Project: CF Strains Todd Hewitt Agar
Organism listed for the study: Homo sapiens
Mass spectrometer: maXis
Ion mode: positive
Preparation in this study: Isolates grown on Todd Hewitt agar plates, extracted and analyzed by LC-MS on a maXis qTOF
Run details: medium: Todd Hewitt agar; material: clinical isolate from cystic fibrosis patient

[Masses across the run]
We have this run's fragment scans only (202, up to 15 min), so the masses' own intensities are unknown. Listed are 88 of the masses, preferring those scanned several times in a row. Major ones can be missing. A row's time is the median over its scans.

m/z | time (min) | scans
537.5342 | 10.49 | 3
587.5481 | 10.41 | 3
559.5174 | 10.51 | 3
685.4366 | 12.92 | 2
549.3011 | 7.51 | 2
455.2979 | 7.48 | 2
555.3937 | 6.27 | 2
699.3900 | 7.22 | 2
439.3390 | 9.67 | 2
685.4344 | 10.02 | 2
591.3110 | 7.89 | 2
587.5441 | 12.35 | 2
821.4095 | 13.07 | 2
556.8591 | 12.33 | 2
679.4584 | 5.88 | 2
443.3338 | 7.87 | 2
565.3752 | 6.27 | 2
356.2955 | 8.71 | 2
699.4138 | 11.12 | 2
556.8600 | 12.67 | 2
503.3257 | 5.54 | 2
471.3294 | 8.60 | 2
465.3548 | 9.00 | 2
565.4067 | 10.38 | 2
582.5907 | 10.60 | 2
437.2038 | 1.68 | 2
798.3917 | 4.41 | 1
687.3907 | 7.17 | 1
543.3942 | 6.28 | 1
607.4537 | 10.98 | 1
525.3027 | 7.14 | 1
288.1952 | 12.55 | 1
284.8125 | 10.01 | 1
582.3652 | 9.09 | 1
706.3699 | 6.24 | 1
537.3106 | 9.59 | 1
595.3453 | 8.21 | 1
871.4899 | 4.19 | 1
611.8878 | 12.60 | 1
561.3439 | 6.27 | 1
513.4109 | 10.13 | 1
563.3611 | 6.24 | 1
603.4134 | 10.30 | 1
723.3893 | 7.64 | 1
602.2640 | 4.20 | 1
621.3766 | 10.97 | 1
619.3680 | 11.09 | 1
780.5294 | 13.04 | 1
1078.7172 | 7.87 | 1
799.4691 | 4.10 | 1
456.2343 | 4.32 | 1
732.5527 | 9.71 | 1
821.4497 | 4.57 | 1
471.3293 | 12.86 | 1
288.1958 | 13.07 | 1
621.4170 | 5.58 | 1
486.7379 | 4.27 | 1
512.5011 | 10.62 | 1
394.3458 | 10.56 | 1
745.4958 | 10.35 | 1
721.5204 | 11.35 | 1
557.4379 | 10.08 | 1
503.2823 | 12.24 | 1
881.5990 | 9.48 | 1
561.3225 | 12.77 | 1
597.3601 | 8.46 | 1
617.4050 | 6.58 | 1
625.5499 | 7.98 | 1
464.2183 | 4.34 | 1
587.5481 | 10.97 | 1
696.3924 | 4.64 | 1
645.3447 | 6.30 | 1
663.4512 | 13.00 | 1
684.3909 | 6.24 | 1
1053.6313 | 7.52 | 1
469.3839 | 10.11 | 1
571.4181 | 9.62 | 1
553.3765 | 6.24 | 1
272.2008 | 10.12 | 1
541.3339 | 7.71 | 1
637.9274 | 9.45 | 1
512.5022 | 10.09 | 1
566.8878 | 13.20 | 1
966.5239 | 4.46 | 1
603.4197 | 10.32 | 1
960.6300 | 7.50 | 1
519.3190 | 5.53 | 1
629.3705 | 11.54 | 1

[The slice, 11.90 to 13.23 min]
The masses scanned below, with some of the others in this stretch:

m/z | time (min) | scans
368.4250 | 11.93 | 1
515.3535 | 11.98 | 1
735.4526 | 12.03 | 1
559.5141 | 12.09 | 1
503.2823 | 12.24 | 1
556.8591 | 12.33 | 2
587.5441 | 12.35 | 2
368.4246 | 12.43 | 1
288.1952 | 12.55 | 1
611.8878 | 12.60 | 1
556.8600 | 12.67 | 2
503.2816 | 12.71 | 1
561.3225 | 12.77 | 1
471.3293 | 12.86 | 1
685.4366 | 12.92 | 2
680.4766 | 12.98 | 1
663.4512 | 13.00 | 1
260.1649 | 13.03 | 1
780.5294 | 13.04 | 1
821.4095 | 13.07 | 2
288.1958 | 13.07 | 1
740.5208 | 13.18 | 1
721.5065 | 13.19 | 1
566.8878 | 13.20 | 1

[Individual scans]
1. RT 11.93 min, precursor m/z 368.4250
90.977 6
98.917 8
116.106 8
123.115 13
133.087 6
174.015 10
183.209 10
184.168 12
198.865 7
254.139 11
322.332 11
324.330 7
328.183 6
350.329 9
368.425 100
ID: The ion is C25H54N+.

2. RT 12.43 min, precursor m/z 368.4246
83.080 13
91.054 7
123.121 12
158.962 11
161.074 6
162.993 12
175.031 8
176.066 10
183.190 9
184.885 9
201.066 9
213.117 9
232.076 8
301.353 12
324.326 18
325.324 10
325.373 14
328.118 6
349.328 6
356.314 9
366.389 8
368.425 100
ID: Ion formula probably C25H54N+. A better scan would help confirm this.

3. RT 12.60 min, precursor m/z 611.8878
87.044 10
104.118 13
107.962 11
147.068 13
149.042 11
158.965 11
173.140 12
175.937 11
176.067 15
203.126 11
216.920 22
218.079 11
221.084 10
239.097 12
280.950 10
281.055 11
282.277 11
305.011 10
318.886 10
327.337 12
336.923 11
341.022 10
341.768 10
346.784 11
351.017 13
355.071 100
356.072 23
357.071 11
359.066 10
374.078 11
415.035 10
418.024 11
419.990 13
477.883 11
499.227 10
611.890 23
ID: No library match. Formula: undetermined. Low-mass fragments fit 104.118 C4H14N3+, 87.044 C4H7O2+.

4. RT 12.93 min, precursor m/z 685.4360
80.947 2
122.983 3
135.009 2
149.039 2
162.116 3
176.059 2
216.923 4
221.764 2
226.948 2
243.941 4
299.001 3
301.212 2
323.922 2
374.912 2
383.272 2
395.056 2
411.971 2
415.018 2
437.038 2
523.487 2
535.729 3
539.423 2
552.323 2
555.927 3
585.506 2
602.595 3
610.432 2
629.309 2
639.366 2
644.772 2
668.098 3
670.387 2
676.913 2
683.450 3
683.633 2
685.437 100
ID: The ion is C42H63NaO4P+. Another ion of the same compound would help confirm this.

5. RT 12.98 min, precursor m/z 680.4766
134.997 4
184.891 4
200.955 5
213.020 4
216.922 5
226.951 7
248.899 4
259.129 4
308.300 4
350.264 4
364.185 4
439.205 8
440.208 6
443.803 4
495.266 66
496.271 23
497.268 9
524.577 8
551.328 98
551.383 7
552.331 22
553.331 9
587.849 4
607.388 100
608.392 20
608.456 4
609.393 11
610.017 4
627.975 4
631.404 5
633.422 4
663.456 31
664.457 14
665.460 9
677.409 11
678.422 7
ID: Likely Tris(2,4-di-tert-butylphenyl)phosphate, CC(C)(C)c1ccc(OP(=O)(Oc2ccc(C(C)(C)C)cc2C(C)(C)C)Oc2ccc(C(C)(C)C)cc2C(C)(C)C)c(C(C)(C)C)c1 or a close isomer (C42H63O4P, [M+NH4]+). Estimated probability 0.72. Likely class: Organic phosphoric acids and derivatives.
Fragment ions: m/z 439.205 C26H32O4P+; m/z 495.266 C30H40O4P+; m/z 551.328 C34H48O4P+; m/z 607.388 C38H56O4P+ (C4H11N lost); m/z 663.456 C42H64O4P+ (NH3 lost)
Chance of each structure for C42H63O4P [M+NH4]+: Tris(2,4-di-tert-butylphenyl)phosphate, CC(C)(C)c1ccc(OP(=O)(Oc2ccc(C(C)(C)C)cc2C(C)(C)C)Oc2ccc(C(C)(C)C)cc2C(C)(C)C)c(C(C)(C)C)c1, p=36%; something else, p=64%

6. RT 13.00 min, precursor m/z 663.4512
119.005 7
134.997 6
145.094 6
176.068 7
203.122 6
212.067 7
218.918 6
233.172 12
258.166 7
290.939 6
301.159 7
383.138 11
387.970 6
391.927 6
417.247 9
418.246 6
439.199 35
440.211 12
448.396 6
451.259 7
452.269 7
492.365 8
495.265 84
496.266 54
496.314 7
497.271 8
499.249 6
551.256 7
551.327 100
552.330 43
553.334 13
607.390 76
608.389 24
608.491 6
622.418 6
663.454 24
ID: Comes out with scan 5, and together they fit one molecule, C42H63O4P, as [M+NH4]+ there and [M+H]+ here. Level 3: C42H63O4P | [M+H]+ | Tris(2,4-di-tert-butylphenyl)phosphate or isomer | CC(C)(C)c1ccc(OP(=O)(Oc2ccc(C(C)(C)C)cc2C(C)(C)C)Oc2ccc(C(C)(C)C)cc2C(C)(C)C)c(C(C)(C)C)c1. (Organic phosphoric acids and derivatives).
Fragment ions: m/z 383.138 C22H24O4P+; m/z 439.199 C26H32O4P+; m/z 495.265 C30H40O4P+; m/z 551.327 C34H48O4P+; m/z 607.390 C38H56O4P+ (C4H8 lost); m/z 663.454 precursor

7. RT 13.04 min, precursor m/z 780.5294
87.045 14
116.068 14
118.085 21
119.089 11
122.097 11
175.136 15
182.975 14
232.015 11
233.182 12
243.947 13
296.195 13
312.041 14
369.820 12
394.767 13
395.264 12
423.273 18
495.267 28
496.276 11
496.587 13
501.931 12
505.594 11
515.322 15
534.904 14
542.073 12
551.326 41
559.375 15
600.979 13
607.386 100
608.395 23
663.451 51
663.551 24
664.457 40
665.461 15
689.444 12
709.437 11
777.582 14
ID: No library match. Formula: undetermined. Low-mass fragments fit 122.097 C8H12N+, 118.085 C5H12NO2+, 87.045 C4H7O2+.

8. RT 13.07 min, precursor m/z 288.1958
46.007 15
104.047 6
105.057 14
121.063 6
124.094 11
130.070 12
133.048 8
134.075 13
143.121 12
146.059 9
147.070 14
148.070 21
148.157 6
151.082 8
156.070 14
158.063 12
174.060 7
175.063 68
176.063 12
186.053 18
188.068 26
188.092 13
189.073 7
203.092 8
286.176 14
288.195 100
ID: The ion is C18H26NO2+.

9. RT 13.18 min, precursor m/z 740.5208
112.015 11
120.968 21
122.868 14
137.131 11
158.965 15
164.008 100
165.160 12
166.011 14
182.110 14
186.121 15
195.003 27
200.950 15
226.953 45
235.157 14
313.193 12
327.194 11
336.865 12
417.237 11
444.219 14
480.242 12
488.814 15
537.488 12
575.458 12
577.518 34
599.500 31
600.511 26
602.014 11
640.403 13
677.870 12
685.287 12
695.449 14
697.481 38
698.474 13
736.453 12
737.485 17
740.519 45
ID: Ion formula probably C39H76NNaO8P+. Estimated probability 0.58. Likely class: Glycerophospholipids.
Fragment ions: m/z 120.968 C2H2O4P+; m/z 164.008 C2H8NNaO4P+; m/z 195.003 C3H9NaO6P+; m/z 537.488 C34H65O4+; m/z 599.500 C37H68NaO4+; m/z 697.481 C37H71NaO8P+ (C2H5N lost); m/z 698.474 C36H70NNaO8P+ (C3H6 lost); m/z 740.519 precursor

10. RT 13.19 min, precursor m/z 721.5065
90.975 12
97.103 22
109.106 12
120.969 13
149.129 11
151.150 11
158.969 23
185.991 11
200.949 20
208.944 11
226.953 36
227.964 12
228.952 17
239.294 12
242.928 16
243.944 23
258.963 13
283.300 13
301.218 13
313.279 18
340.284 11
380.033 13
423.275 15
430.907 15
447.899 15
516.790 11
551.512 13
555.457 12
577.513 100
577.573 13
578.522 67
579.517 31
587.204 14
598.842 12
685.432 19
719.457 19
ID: Ion formula probably C44H70N2O4P+. Another ion of the same compound would help confirm this. Some main peaks are unassigned, so the spectrum may be mixed.

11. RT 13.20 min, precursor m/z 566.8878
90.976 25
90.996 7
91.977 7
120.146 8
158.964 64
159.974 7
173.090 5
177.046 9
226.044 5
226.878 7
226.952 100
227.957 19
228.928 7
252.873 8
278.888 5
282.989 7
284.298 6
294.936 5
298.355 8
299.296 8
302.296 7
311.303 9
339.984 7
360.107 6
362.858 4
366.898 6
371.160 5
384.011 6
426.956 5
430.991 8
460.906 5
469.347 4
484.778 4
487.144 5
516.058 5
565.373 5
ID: Likely salt cluster ion. A better scan would help confirm this. Estimated probability 0.77.

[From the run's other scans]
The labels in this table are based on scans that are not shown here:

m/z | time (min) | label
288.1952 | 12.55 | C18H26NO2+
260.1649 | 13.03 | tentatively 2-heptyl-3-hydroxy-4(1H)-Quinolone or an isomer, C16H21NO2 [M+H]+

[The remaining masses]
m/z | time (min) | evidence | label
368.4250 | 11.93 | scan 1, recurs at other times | probably C25H54N+ (perhaps background, or a peak's tail)
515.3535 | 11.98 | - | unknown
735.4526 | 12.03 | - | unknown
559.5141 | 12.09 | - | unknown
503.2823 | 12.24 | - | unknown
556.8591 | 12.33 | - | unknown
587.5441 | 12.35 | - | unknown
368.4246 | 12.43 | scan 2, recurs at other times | tentatively C25H54N+ (perhaps background, or a peak's tail)
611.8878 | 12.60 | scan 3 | unknown
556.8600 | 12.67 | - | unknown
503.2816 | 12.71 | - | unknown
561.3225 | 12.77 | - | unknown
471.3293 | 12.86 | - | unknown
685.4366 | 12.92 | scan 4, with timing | probably [M+Na]+ of the molecule that gives 680.4766 (likely Tris(2,4-di-tert-butylphenyl)phosphate or an isomer), usually a lab contaminant
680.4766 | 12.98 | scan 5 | likely Tris(2,4-di-tert-butylphenyl)phosphate or an isomer, C42H63O4P [M+NH4]+, usually a lab contaminant
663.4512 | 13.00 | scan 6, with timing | probably [M+H]+ of the molecule that gives 680.4766 (likely Tris(2,4-di-tert-butylphenyl)phosphate or an isomer), usually a lab contaminant
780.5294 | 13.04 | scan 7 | unknown
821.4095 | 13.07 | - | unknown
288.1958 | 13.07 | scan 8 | probably C18H26NO2+
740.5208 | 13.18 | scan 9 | tentatively C39H76NNaO8P+
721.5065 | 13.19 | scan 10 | tentatively C44H70N2O4P+ (the spectrum may be mixed)
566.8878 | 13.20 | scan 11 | probably a salt cluster ion

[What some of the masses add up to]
- At 12.98 min, 3 masses probably come from one molecule, likely Tris(2,4-di-tert-butylphenyl)phosphate or an isomer (C42H63O4P), usually a lab contaminant: 680.4766 [M+NH4]+, 663.4512 [M+H]+ and 685.4366 [M+Na]+.